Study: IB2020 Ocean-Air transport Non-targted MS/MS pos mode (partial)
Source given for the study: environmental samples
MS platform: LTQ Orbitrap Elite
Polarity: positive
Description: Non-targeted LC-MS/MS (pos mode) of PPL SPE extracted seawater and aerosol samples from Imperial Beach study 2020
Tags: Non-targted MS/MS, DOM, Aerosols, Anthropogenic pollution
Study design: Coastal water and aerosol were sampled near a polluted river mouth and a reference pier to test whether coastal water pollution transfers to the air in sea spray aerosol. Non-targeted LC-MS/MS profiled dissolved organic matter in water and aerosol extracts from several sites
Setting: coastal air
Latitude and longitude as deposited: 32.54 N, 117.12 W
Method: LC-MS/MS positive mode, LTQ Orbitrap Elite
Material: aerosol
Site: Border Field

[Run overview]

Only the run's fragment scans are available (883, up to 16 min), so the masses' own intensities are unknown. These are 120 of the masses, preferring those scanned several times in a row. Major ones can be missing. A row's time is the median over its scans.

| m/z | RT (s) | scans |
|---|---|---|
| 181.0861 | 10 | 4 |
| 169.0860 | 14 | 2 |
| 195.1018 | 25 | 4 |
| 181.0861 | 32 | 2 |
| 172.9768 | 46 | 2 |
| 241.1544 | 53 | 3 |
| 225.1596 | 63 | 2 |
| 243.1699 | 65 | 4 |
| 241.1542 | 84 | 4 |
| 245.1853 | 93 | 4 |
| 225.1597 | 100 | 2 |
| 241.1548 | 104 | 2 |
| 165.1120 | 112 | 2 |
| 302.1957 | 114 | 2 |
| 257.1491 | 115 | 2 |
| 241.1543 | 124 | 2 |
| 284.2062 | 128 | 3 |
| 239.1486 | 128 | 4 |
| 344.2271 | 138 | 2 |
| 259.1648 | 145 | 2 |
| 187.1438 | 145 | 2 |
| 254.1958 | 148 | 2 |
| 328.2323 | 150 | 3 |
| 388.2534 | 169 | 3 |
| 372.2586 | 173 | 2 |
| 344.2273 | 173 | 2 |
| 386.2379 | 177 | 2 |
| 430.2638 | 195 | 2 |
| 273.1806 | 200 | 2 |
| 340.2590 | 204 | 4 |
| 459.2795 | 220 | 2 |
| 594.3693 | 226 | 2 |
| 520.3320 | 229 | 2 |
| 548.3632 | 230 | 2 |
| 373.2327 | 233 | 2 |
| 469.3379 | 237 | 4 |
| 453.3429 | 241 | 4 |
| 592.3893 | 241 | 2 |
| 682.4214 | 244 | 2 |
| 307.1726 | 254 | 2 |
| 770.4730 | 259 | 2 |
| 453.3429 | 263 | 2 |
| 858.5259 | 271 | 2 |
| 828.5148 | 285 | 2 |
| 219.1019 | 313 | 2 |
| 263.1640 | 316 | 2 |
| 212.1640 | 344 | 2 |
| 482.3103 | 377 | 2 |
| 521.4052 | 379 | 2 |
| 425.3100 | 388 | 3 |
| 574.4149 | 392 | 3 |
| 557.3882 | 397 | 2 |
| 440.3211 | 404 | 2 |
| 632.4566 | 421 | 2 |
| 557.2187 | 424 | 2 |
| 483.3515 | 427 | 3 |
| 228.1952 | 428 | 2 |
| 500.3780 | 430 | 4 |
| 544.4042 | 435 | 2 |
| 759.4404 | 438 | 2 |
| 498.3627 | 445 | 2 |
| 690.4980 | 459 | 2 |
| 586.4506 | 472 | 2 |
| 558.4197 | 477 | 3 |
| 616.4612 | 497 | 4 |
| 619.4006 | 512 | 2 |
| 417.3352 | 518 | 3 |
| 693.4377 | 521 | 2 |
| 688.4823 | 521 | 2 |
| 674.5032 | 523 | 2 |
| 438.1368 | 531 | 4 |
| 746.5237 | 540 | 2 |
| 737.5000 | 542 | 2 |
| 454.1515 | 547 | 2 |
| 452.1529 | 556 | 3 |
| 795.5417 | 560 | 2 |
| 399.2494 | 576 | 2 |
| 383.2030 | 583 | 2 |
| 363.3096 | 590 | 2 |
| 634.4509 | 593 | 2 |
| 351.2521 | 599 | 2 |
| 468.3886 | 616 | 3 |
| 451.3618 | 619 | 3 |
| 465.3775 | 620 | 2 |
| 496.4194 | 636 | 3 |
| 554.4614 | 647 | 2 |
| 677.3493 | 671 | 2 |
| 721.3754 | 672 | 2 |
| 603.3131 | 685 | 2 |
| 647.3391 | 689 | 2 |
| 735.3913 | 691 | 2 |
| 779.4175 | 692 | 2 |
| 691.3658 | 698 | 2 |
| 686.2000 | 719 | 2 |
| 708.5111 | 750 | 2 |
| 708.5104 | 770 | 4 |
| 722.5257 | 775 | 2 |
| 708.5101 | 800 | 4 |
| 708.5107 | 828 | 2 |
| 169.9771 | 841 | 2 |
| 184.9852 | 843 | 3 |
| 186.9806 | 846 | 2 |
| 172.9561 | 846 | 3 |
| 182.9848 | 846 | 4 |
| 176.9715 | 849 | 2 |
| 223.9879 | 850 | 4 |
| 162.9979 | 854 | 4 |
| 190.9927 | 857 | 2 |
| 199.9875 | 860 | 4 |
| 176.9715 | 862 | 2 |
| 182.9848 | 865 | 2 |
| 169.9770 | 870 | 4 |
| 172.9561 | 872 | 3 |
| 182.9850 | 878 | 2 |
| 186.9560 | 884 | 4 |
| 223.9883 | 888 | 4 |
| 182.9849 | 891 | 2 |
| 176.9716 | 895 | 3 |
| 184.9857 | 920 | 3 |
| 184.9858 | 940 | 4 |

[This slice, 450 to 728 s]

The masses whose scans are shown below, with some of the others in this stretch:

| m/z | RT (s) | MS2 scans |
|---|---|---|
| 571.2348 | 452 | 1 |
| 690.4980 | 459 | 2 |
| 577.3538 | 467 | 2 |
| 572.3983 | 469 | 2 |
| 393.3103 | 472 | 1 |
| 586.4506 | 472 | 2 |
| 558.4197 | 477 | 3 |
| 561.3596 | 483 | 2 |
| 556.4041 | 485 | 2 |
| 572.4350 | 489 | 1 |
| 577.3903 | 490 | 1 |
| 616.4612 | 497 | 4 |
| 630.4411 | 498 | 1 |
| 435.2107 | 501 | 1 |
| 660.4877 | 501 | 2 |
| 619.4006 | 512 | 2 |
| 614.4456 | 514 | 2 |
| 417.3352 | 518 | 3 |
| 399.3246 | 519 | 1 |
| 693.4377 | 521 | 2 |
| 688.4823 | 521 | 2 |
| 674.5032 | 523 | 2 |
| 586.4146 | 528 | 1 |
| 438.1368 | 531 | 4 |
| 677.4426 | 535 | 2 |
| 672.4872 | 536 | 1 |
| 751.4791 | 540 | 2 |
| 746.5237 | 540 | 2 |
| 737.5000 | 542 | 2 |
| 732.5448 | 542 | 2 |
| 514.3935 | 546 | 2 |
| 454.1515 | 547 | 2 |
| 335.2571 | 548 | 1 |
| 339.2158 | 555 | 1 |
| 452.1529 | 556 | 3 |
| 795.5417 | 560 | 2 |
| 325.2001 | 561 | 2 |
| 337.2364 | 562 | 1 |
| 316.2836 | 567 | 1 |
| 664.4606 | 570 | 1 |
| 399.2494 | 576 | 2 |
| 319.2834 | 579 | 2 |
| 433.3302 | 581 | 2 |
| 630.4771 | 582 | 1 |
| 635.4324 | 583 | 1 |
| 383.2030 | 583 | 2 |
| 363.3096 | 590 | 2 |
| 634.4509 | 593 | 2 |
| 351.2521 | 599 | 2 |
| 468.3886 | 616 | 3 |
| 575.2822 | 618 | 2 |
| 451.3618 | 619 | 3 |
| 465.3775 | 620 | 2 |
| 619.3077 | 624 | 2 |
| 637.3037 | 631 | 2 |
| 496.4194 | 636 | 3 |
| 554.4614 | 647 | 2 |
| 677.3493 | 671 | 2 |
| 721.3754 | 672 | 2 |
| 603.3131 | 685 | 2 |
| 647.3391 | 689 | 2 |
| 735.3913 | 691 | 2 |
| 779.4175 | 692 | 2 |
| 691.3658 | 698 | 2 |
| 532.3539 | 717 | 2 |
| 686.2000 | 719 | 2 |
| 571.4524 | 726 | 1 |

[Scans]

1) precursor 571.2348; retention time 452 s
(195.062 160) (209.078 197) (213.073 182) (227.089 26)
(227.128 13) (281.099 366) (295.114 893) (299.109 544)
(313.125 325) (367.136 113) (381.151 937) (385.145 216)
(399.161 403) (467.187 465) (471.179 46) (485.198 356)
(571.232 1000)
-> Likely formula C25H40O13 ([M+Na]+, ion C25H40NaO13+). Likely class: Carboxylic acids and derivatives.
Peaks:
- 571.232 = C25H40NaO13+ (precursor)
- 485.198 = C21H34NaO11+
- 467.187 = C21H32NaO10+
- 399.161 = C17H28NaO9+
- 385.145 = C16H26NaO9+
- 381.151 = C17H26NaO8+
- 367.136 = C16H24NaO8+
- 313.125 = C13H22NaO7+
- 299.109 = C12H20NaO7+
- 295.114 = C13H20NaO6+
- 281.099 = C12H18NaO6+
- 213.073 = C8H14NaO5+
- 209.078 = C9H14NaO4+
- 195.062 = C8H12NaO4+
Possible structures for C25H40O13 [M+Na]+ (probability):
- 18% COC(=O)CC(C)OC(=O)CC(C)OC(=O)CC(C)OC(=O)CC(C)OC(=O)CC(C)OC(=O)CC(C)O (in silico)
- 4% CCC(O)C(=O)OC(CC)C(=O)OC(CC)C(=O)OC(CC)C(=O)OC(CC)C(=O)OC(CC)C(=O)OC
- 78% not listed

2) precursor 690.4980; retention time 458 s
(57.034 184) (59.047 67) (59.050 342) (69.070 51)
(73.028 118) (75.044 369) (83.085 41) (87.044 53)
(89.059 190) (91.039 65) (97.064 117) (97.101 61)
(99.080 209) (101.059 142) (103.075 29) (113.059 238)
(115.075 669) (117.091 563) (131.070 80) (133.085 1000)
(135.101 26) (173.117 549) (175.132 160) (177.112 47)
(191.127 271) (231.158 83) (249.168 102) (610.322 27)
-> Likely formula C33H68O13 ([M+NH4]+, ion C33H72NO13+).
Peaks:
- 249.168 = C12H25O5+
- 231.158 = C12H23O4+
- 191.127 = C9H19O4+
- 177.112 = C8H17O4+
- 175.132 = C9H19O3+
- 173.117 = C9H17O3+
- 133.085 = C6H13O3+
- 131.070 = C6H11O3+
- 117.091 = C6H13O2+
- 115.075 = C6H11O2+
- 113.059 = C6H9O2+
- 101.059 = C5H9O2+
- 99.080 = C6H11O+
- 97.101 = C7H13+
- 97.064 = C6H9O+
- 91.039 = C3H7O3+
- 89.059 = C4H9O2+
- 87.044 = C4H7O2+
- 83.085 = C6H11+
- 75.044 = C3H7O2+
- 73.028 = C3H5O2+
- 69.070 = C5H9+
- 59.050 = C3H7O+
- 57.034 = C3H5O+

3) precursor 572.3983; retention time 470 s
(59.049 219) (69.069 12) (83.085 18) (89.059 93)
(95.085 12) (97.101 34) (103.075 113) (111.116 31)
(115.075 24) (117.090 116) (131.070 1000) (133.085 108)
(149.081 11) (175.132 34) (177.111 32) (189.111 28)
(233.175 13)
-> Likely formula C27H54O11 ([M+NH4]+, ion C27H58NO11+). Likely class: Organooxygen compounds.
Peaks:
- 133.085 = C6H13O3+
- 131.070 = C6H11O3+
- 117.090 = C6H13O2+
- 103.075 = C5H11O2+
- 89.059 = C4H9O2+
- 59.049 = C3H7O+
Possible structures for C27H54O11 [M+NH4]+ (probability):
- 21% CC(O)COC(C)COC(C)COC(C)COC(C)COC(C)COC(C)COC(C)COC(C)C(=O)O (in silico)
- 6% CC(O)COC(C)COC(C)COC(C)C(=O)OC(C)COC(C)COC(C)COC(C)COC(C)CO
- 4% CC(O)COC(C)COC(C)COC(C)COC(C)COC(C)COC(C)COC(C)COCCC(=O)O
- 69% not listed

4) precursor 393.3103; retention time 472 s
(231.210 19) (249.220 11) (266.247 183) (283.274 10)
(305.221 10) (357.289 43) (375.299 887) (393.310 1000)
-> Composition C23H41N2O3+; not identified further.
Peaks:
- 393.310 = C23H41N2O3+ (precursor)
- 375.299 = C23H39N2O2+
- 357.289 = C23H37N2O+
- 266.247 = C17H32NO+

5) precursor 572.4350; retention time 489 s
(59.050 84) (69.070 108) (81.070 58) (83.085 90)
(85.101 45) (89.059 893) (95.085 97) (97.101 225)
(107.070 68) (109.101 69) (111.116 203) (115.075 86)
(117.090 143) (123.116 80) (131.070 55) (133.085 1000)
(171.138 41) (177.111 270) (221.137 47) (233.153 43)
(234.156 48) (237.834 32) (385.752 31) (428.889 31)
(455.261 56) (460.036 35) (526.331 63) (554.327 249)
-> Likely formula C28H58O10 ([M+NH4]+, ion C28H62NO10+).
Peaks:
- 233.153 = C15H21O2+
- 221.137 = C10H21O5+
- 177.111 = C8H17O4+
- 171.138 = C10H19O2+
- 133.085 = C6H13O3+
- 131.070 = C6H11O3+
- 123.116 = C9H15+
- 117.090 = C6H13O2+
- 115.075 = C6H11O2+
- 111.116 = C8H15+
- 109.101 = C8H13+
- 107.070 = C4H11O3+
- 97.101 = C7H13+
- 95.085 = C7H11+
- 89.059 = C4H9O2+
- 85.101 = C6H13+
- 83.085 = C6H11+
- 81.070 = C6H9+
- 69.070 = C5H9+
- 59.050 = C3H7O+
Possible structures for C28H58O10 [M+NH4]+ (probability):
- 19% CCCCCCCCCCC(O)COCCOCCOCCOCCOCCOCCOCCOCCO
- 11% OCCCCCCCCCCCCOCCOCCOCCOCCOCCOCCOCCOCCO (in silico)
- 70% not listed

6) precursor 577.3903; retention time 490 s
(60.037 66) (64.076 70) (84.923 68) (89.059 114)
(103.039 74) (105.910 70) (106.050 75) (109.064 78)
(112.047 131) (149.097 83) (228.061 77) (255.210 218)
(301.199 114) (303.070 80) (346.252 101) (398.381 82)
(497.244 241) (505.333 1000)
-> Elutes with scan 5, and the two masses fit one molecule, C28H58O10, as [M+NH4]+ there and [M+Na]+ here. Tentatively OCCOCCOCCOCCOCCCCCCCCCCCCOCCOCCOCCOCCO or a related isomer (C28H58O10, [M+Na]+). Another ion of the same compound would help confirm this.
Peaks:
- 505.333 = C24H50NaO9+
- 255.210 = C19H27+
- 109.064 = C7H9O+
- 103.039 = C4H7O3+
- 89.059 = C4H9O2+

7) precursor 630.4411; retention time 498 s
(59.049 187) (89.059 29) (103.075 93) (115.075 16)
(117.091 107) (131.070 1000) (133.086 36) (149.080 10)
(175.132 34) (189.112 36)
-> Likely formula C30H60O12 ([M+NH4]+, ion C30H64NO12+).
Peaks:
- 131.070 = C6H11O3+
- 117.091 = C6H13O2+
- 103.075 = C5H11O2+
- 59.049 = C3H7O+
Possible structures for C30H60O12 [M+NH4]+ (probability):
- 11% CC(O)COC(C)COC(C)COC(C)COC(C)COC(C)COC(C)COC(C)COC(C)COC(C)C(=O)O (in silico)
- 4% CC(O)COC(C)COC(C)COC(C)COC(C)COC(C)COC(C)COC(C)COC(C)COCCC(=O)O
- 85% not listed

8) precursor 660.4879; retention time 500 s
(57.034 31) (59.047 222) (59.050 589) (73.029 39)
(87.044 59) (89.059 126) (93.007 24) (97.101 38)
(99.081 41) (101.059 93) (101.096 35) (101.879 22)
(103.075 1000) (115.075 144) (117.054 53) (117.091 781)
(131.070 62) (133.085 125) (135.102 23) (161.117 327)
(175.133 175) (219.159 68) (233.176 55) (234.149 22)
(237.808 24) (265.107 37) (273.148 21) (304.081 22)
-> Likely formula C32H66O12 ([M+NH4]+, ion C32H70NO12+). Likely class: Organooxygen compounds.
Peaks:
- 219.159 = C11H23O4+
- 175.133 = C9H19O3+
- 161.117 = C8H17O3+
- 133.085 = C6H13O3+
- 131.070 = C6H11O3+
- 117.091 = C6H13O2+
- 117.054 = C5H9O3+
- 115.075 = C6H11O2+
- 103.075 = C5H11O2+
- 101.059 = C5H9O2+
- 99.081 = C6H11O+
- 89.059 = C4H9O2+
- 87.044 = C4H7O2+
- 59.050 = C3H7O+
Possible structures for C32H66O12 [M+NH4]+ (probability):
- 7% CCOCC(O)COC(C)COC(C)COC(C)COC(C)COC(C)COC(C)COC(C)COC(C)COC(C)CO
- 6% CC(CO)OCC(C)OCC(C)OCC(C)OCC(C)OCC(C)OCC(C)OCC(C)OCC(C)OCC(C)OCCO (in silico)
- 87% not listed

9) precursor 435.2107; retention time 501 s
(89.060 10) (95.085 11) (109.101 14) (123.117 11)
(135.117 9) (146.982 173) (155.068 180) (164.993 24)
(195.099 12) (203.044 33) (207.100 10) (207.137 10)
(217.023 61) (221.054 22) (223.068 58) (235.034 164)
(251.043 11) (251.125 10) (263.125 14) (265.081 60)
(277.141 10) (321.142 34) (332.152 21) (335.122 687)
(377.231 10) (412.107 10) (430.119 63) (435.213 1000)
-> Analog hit: a known compound | CCCCOCCOP(=O)(OCCOCCCC)OCCOCCC(C)O | [M+Na]+ | delta -2.0157 | -H2. 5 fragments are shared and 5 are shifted. Likely C18H37O8P, observed as [M+Na]+. The scaffold is a hypothesis.
Peaks:
- 435.213 = C18H37NaO8P+ (precursor)
- 335.122 = C12H25NaO7P+
- 321.142 = C12H27NaO6P+
- 235.034 = C6H13NaO6P+
- 221.054 = C6H15NaO5P+
- 217.023 = C6H11NaO5P+
- 203.044 = C6H13NaO4P+
- 164.993 = C2H7NaO5P+
- 155.068 = C6H12NaO3+
- 146.982 = C2H5NaO4P+

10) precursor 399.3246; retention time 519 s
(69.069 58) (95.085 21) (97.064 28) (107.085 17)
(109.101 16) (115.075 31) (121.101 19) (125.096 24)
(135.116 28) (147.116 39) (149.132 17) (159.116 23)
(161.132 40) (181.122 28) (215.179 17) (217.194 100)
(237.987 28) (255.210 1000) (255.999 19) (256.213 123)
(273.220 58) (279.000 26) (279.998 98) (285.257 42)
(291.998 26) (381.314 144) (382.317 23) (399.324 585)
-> Composition C27H43O2+; not identified further. Likely class: Prenol lipids.
Peaks:
- 399.324 = C27H43O2+ (precursor)
- 381.314 = C27H41O+
- 285.257 = C21H33+
- 273.220 = C19H29O+
- 255.210 = C19H27+
- 217.194 = C16H25+
- 69.069 = C5H9+

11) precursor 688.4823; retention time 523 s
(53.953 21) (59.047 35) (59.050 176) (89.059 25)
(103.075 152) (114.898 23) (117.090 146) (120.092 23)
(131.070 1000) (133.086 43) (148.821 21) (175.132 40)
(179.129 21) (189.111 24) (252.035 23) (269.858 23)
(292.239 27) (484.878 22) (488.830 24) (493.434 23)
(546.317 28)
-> Likely formula C33H66O13 ([M+NH4]+, ion C33H70NO13+).
Peaks:
- 175.132 = C9H19O3+
- 133.086 = C6H13O3+
- 131.070 = C6H11O3+
- 117.090 = C6H13O2+
- 103.075 = C5H11O2+
- 59.050 = C3H7O+
Possible structures for C33H66O13 [M+NH4]+ (probability):
- 12% CC(O)COC(C)COC(C)COC(C)COC(C)COC(C)COC(C)COC(C)COC(C)COC(C)COC(C)C(=O)O (in silico)
- 6% CC(O)COC(C)COC(C)COC(C)COC(C)COC(C)COC(C)COC(C)COC(C)COC(C)COCCC(=O)O
- 82% not listed

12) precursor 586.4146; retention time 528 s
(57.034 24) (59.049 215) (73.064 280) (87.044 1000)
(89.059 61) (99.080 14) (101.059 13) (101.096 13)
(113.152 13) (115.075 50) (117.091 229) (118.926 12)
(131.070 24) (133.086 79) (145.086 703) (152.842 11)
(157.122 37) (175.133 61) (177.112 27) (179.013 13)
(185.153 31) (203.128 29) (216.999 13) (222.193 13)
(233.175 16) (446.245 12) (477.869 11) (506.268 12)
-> Likely formula C28H56O11 ([M+NH4]+, ion C28H60NO11+).
Peaks:
- 175.133 = C9H19O3+
- 145.086 = C7H13O3+
- 133.086 = C6H13O3+
- 117.091 = C6H13O2+
- 115.075 = C6H11O2+
- 89.059 = C4H9O2+
- 87.044 = C4H7O2+
- 73.064 = C4H9O+
- 59.049 = C3H7O+

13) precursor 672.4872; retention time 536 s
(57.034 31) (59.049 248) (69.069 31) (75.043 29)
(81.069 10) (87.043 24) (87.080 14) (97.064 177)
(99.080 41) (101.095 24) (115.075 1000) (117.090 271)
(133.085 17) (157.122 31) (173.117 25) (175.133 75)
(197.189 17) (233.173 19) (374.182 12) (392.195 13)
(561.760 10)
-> Likely formula C33H66O12 ([M+NH4]+, ion C33H70NO12+). Likely class: Organooxygen compounds.
Peaks:
- 175.133 = C9H19O3+
- 117.090 = C6H13O2+
- 115.075 = C6H11O2+
- 99.080 = C6H11O+
- 97.064 = C6H9O+
- 59.049 = C3H7O+
Possible structures (probability):
- 15% CC(O)COC(C)COC(C)COC(C)COC(C)COC(C)COC(C)COC(C)COC(C)COC(C)COCC1CO1 as [M+NH4]+ (in silico)
- 13% CC(O)COC(C)COC(C)COCCN(CCOCC(C)OCC(C)OCC(C)O)CCOC(C)COC(C)COC(C)CO as [M+H]+
- 72% not listed

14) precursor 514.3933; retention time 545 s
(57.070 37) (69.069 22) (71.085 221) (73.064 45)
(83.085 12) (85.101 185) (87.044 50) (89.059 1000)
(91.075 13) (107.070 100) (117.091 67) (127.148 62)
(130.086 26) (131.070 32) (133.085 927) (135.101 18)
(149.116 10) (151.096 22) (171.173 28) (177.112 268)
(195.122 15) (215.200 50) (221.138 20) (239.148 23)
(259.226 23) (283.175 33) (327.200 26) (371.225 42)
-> Likely formula C25H52O9 ([M+NH4]+, ion C25H56NO9+). Likely class: Organooxygen compounds.
Peaks:
- 371.225 = C16H35O9+
- 215.200 = C13H27O2+
- 177.112 = C8H17O4+
- 133.085 = C6H13O3+
- 127.148 = C9H19+
- 117.091 = C6H13O2+
- 107.070 = C4H11O3+
- 89.059 = C4H9O2+
- 87.044 = C4H7O2+
- 85.101 = C6H13+
- 73.064 = C4H9O+
- 71.085 = C5H11+
Possible structures for C25H52O9 [M+NH4]+ (probability):
- 46% CCCCCCCCCOCCOCCOCCOCCOCCOCCOCCOCCO
- 3% CC(C)CCCCCCOCCOCCOCCOCCOCCOCCOCCOCCO (in silico)
- 51% not listed

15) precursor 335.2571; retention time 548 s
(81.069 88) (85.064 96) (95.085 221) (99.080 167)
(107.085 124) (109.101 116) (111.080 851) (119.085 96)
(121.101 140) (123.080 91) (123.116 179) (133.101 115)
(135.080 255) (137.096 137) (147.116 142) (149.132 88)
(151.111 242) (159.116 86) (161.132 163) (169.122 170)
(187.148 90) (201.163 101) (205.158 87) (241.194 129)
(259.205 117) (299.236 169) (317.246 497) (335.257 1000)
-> Likely formula C21H34O3 ([M+H]+, ion C21H35O3+).
Peaks:
- 335.257 = C21H35O3+ (precursor)
- 317.246 = C21H33O2+
- 299.236 = C21H31O+
- 259.205 = C18H27O+
- 241.194 = C18H25+
- 205.158 = C14H21O+
- 201.163 = C15H21+
- 187.148 = C14H19+
- 169.122 = C10H17O2+
- 161.132 = C12H17+
- 159.116 = C12H15+
- 151.111 = C10H15O+
- 149.132 = C11H17+
- 147.116 = C11H15+
- 137.096 = C9H13O+
- 135.080 = C9H11O+
- 133.101 = C10H13+
- 123.116 = C9H15+
- 123.080 = C8H11O+
- 121.101 = C9H13+
- 119.085 = C9H11+
- 111.080 = C7H11O+
- 109.101 = C8H13+
- 107.085 = C8H11+
- 99.080 = C6H11O+
- 95.085 = C7H11+
- 85.064 = C5H9O+
- 81.069 = C6H9+

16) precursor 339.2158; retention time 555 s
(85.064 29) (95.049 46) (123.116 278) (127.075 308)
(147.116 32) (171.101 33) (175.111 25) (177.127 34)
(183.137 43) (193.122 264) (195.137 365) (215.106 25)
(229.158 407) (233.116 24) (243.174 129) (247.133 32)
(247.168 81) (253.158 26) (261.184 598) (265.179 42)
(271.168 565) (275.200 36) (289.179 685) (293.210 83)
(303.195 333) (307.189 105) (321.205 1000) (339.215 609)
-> Composition C19H31O5+; not identified further.
Peaks:
- 339.215 = C19H31O5+ (precursor)
- 321.205 = C19H29O4+
- 307.189 = C18H27O4+
- 303.195 = C19H27O3+
- 293.210 = C18H29O3+
- 289.179 = C18H25O3+
- 271.168 = C18H23O2+
- 265.179 = C16H25O3+
- 261.184 = C17H25O2+
- 247.168 = C16H23O2+
- 243.174 = C17H23O+
- 229.158 = C16H21O+
- 195.137 = C12H19O2+
- 193.122 = C12H17O2+
- 183.137 = C11H19O2+
- 127.075 = C7H11O2+
- 123.116 = C9H15+
- 95.049 = C6H7O+

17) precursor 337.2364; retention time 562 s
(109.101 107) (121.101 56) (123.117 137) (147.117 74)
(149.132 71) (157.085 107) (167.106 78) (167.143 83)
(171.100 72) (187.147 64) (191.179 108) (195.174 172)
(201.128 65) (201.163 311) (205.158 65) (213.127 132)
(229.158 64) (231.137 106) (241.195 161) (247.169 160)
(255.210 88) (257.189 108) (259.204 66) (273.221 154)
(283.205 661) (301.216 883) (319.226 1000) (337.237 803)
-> Likely formula C20H32O4 ([M+H]+, ion C20H33O4+).
Peaks:
- 337.237 = C20H33O4+ (precursor)
- 319.226 = C20H31O3+
- 301.216 = C20H29O2+
- 283.205 = C20H27O+
- 273.221 = C19H29O+
- 259.204 = C18H27O+
- 257.189 = C18H25O+
- 255.210 = C19H27+
- 247.169 = C16H23O2+
- 241.195 = C18H25+
- 205.158 = C14H21O+
- 201.163 = C15H21+
- 195.174 = C13H23O+
- 191.179 = C14H23+
- 187.147 = C14H19+
- 171.100 = C9H15O3+
- 167.143 = C11H19O+
- 167.106 = C10H15O2+
- 157.085 = C8H13O3+
- 149.132 = C11H17+
- 147.117 = C11H15+
- 123.117 = C9H15+
- 121.101 = C9H13+
- 109.101 = C8H13+

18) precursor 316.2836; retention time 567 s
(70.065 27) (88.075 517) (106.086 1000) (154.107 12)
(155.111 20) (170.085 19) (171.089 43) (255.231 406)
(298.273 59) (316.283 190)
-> Likely formula C18H37NO3 ([M+H]+, ion C18H38NO3+). Likely class: Fatty Acyls.
Peaks:
- 316.283 = C18H38NO3+ (precursor)
- 298.273 = C18H36NO2+
- 255.231 = C16H31O2+
- 106.086 = C4H12NO2+
- 88.075 = C4H10NO+
Possible structures for C18H37NO3 [M+H]+ (probability):
- 50% N,N-bis(2-hydroxyethyl)tetradecanamide, CCCCCCCCCCCCCC(=O)N(CCO)CCO
- 50% not listed

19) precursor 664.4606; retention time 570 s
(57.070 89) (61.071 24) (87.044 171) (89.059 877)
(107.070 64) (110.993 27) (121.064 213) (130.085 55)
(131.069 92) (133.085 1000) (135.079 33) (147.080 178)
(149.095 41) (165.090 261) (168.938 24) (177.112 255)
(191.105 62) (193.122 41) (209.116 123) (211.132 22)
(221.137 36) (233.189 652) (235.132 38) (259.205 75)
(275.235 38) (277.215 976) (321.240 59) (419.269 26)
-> Composition C34H66NO11+; not identified further.
Peaks:
- 277.215 = C18H29O2+
- 259.205 = C18H27O+
- 233.189 = C16H25O+
- 209.116 = C12H17O3+
- 193.122 = C12H17O2+
- 191.105 = C12H15O2+
- 177.112 = C8H17O4+
- 165.090 = C10H13O2+
- 149.095 = C10H13O+
- 147.080 = C10H11O+
- 133.085 = C6H13O3+
- 131.069 = C6H11O3+
- 121.064 = C8H9O+
- 107.070 = C4H11O3+
- 89.059 = C4H9O2+
- 87.044 = C4H7O2+
- 57.070 = C4H9+

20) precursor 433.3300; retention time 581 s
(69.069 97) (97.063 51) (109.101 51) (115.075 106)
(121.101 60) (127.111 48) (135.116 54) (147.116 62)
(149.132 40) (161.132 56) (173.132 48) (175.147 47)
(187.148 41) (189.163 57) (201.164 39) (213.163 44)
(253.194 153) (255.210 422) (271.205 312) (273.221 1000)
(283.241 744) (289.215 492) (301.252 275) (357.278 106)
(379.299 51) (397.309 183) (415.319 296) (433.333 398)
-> Composition C27H45O4+; not identified further.
Peaks:
- 433.333 = C27H45O4+ (precursor)
- 415.319 = C27H43O3+
- 397.309 = C27H41O2+
- 379.299 = C27H39O+
- 357.278 = C24H37O2+
- 301.252 = C21H33O+
- 289.215 = C19H29O2+
- 283.241 = C21H31+
- 273.221 = C19H29O+
- 271.205 = C19H27O+
- 255.210 = C19H27+
- 213.163 = C16H21+
- 189.163 = C14H21+
- 187.148 = C14H19+
- 175.147 = C13H19+
- 173.132 = C13H17+
- 161.132 = C12H17+
- 149.132 = C11H17+
- 147.116 = C11H15+
- 135.116 = C10H15+
- 127.111 = C8H15O+
- 121.101 = C9H13+
- 115.075 = C6H11O2+
- 109.101 = C8H13+
- 69.069 = C5H9+

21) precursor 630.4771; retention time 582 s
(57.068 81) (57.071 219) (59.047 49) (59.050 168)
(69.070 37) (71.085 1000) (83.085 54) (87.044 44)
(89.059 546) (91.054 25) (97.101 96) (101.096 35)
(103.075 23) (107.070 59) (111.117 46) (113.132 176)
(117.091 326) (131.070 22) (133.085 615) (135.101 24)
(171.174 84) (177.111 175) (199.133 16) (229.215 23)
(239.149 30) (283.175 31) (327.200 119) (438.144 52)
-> Likely formula C31H64O11 ([M+NH4]+, ion C31H68NO11+). Likely class: Organooxygen compounds.
Peaks:
- 327.200 = C14H31O8+
- 177.111 = C8H17O4+
- 171.174 = C11H23O+
- 133.085 = C6H13O3+
- 117.091 = C6H13O2+
- 113.132 = C8H17+
- 111.117 = C8H15+
- 107.070 = C4H11O3+
- 97.101 = C7H13+
- 89.059 = C4H9O2+
- 87.044 = C4H7O2+
- 83.085 = C6H11+
- 71.085 = C5H11+
- 59.050 = C3H7O+
- 57.071 = C4H9+
Possible structures for C31H64O11 [M+NH4]+ (probability):
- 14% CCCCCCCCOCC(C)OCC(C)OCC(C)OCCOCCOCCOCCOCCOCCOCCO (in silico)
- 5% CCCCC(CC)COCC(C)OCC(C)OCC(C)OCCOCCOCCOCCOCCOCCOCCO (in silico)
- 4% CCCCCCCCCCCOCCOCCOCCOCCOCCOCCOCCOCCOCCOCCO
- 77% not listed

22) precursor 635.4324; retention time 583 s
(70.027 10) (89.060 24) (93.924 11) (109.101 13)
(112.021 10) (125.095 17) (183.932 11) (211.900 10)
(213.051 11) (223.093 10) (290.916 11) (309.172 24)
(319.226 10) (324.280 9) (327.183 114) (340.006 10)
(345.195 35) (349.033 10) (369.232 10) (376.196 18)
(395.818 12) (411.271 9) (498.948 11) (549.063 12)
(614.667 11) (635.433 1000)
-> Appears at about the same time as scan 21, and the two masses fit one molecule, C31H64O11, as [M+NH4]+ there and [M+Na]+ here. The ion is then C31H64NaO11+.

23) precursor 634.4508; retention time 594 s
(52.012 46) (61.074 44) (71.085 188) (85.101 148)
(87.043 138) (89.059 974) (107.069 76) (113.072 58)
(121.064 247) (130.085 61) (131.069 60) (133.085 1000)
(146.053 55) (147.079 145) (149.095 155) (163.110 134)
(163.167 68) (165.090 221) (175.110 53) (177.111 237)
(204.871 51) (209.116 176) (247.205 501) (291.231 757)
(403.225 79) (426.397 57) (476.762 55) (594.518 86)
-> Composition C33H64NO10+; not identified further.
Peaks:
- 291.231 = C19H31O2+
- 247.205 = C17H27O+
- 209.116 = C12H17O3+
- 177.111 = C8H17O4+
- 165.090 = C10H13O2+
- 149.095 = C10H13O+
- 147.079 = C10H11O+
- 133.085 = C6H13O3+
- 131.069 = C6H11O3+
- 121.064 = C8H9O+
- 107.069 = C4H11O3+
- 89.059 = C4H9O2+
- 87.043 = C4H7O2+
- 85.101 = C6H13+
- 71.085 = C5H11+

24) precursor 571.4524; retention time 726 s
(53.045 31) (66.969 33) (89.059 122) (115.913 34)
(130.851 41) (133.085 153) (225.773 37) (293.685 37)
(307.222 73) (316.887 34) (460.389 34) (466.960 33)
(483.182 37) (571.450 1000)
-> By mass alone: 133.085 C6H13O3+, 89.059 C4H9O2+. No confident formula. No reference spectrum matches.

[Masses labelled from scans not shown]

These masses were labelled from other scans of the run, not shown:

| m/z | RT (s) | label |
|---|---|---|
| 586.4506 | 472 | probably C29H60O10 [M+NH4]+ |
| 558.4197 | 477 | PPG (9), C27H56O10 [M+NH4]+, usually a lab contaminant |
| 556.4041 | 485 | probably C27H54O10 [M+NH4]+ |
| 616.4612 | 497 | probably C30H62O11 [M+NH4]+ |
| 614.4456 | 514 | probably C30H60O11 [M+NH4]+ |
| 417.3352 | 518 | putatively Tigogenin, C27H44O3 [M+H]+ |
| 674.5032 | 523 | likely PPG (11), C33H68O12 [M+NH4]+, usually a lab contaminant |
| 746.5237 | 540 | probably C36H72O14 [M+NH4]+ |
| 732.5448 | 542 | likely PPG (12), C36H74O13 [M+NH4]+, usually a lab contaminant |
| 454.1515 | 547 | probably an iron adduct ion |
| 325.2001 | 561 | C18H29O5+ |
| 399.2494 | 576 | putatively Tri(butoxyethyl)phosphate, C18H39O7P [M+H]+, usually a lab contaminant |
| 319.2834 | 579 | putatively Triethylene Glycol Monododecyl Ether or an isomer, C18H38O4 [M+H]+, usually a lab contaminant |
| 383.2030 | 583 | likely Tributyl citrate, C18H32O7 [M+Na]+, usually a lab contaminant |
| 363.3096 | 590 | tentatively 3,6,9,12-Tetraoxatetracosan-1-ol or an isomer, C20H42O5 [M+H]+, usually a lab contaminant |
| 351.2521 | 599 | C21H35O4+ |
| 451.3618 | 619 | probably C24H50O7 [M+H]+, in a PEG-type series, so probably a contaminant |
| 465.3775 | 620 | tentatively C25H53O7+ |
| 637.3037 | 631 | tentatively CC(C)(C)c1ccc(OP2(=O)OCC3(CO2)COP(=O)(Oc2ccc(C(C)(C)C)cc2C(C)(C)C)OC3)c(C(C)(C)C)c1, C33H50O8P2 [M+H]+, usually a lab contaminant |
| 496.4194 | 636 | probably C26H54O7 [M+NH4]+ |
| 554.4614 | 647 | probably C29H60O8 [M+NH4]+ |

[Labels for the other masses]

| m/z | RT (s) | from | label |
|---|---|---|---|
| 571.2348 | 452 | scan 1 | probably C25H40O13 [M+Na]+ |
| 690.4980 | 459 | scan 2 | probably C33H68O13 [M+NH4]+ |
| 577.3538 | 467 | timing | probably [M+Na]+ of the molecule that gives 572.3983 (C27H54O11) |
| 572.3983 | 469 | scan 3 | probably C27H54O11 [M+NH4]+ |
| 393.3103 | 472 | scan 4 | C23H41N2O3+ |
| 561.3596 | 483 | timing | probably [M+Na]+ of the molecule that gives 556.4041 (C27H54O10) |
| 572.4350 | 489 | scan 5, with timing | probably [M+NH4]+ of the molecule that gives 577.3903 (tentatively OCCOCCOCCOCCOCCCCCCCCCCCCOCCOCCOCCOCCO or an isomer), usually a lab contaminant |
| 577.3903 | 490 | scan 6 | tentatively OCCOCCOCCOCCOCCCCCCCCCCCCOCCOCCOCCOCCO or an isomer, C28H58O10 [M+Na]+, usually a lab contaminant |
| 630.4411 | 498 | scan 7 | probably C30H60O12 [M+NH4]+ |
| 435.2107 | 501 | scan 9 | probably C18H37O8P [M+Na]+ |
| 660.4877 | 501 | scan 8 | probably C32H66O12 [M+NH4]+ |
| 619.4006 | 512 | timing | probably [M+Na]+ of the molecule that gives 614.4456 (C30H60O11) |
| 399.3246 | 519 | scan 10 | C27H43O2+ |
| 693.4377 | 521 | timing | probably [M+Na]+ of the molecule that gives 688.4823 (C33H66O13) |
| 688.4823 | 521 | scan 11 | probably C33H66O13 [M+NH4]+ |
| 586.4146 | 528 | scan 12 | probably C28H56O11 [M+NH4]+ |
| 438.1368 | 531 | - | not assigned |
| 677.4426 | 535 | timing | probably [M+Na]+ of the molecule that gives 672.4872 (C33H66O12) |
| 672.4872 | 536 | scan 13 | probably C33H66O12 [M+NH4]+ |
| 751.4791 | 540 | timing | probably [M+Na]+ of the molecule that gives 746.5237 (C36H72O14) |
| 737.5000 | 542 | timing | probably [M+Na]+ of the molecule that gives 732.5448 (likely PPG (12)), usually a lab contaminant |
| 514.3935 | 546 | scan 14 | probably C25H52O9 [M+NH4]+ |
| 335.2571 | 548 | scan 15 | probably C21H34O3 [M+H]+ |
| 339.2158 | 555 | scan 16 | C19H31O5+ |
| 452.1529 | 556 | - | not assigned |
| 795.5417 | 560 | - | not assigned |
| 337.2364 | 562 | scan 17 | probably C20H32O4 [M+H]+ |
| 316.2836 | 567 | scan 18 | probably C18H37NO3 [M+H]+ |
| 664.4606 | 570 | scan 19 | C34H66NO11+ |
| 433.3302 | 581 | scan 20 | C27H45O4+ |
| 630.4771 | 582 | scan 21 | probably C31H64O11 [M+NH4]+ |
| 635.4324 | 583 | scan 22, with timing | probably [M+Na]+ of the molecule that gives 630.4771 (C31H64O11) |
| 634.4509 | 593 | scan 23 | C33H64NO10+ |
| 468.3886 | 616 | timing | probably [M+NH4]+ of the molecule that gives 451.3618 (C24H50O7), in a PEG-type series, so probably a contaminant |
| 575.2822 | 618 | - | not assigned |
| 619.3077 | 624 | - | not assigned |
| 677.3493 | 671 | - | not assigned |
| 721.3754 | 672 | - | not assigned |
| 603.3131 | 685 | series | probably a PEG-type polymer or detergent, one of a series 44.026 Da apart in neutral mass |
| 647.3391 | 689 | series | probably a PEG-type polymer or detergent, one of a series 44.026 Da apart in neutral mass |
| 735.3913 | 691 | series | probably a PEG-type polymer or detergent, one of a series 44.026 Da apart in neutral mass |
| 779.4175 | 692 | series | probably a PEG-type polymer or detergent, one of a series 44.026 Da apart in neutral mass |
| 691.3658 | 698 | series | probably a PEG-type polymer or detergent, one of a series 44.026 Da apart in neutral mass |
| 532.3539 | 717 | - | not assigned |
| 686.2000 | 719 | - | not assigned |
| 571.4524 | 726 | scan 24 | not assigned |

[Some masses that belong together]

- At 469 s, 2 masses probably come from one molecule, C27H54O11: 572.3983 [M+NH4]+ and 577.3538 [M+Na]+.
- At 485 s, 2 masses probably come from one molecule, C27H54O10: 556.4041 [M+NH4]+ and 561.3596 [M+Na]+.
- At 490 s, 2 masses probably come from one molecule, tentatively OCCOCCOCCOCCOCCCCCCCCCCCCOCCOCCOCCOCCO or an isomer (C28H58O10), usually a lab contaminant: 577.3903 [M+Na]+ and 572.4350 [M+NH4]+.
- At 514 s, 2 masses probably come from one molecule, C30H60O11: 614.4456 [M+NH4]+ and 619.4006 [M+Na]+.
- At 521 s, 2 masses probably come from one molecule, C33H66O13: 688.4823 [M+NH4]+ and 693.4377 [M+Na]+.
- At 536 s, 2 masses probably come from one molecule, C33H66O12: 672.4872 [M+NH4]+ and 677.4426 [M+Na]+.
- At 540 s, 2 masses probably come from one molecule, C36H72O14: 746.5237 [M+NH4]+ and 751.4791 [M+Na]+.
- At 542 s, 2 masses probably come from one molecule, likely PPG (12) (C36H74O13), usually a lab contaminant: 732.5448 [M+NH4]+ and 737.5000 [M+Na]+.
- At 582 s, 2 masses probably come from one molecule, C31H64O11: 630.4771 [M+NH4]+ and 635.4324 [M+Na]+.
- At 619 s, 2 masses probably come from one molecule, C24H50O7, in a PEG-type series, so probably a contaminant: 451.3618 [M+H]+ and 468.3886 [M+NH4]+.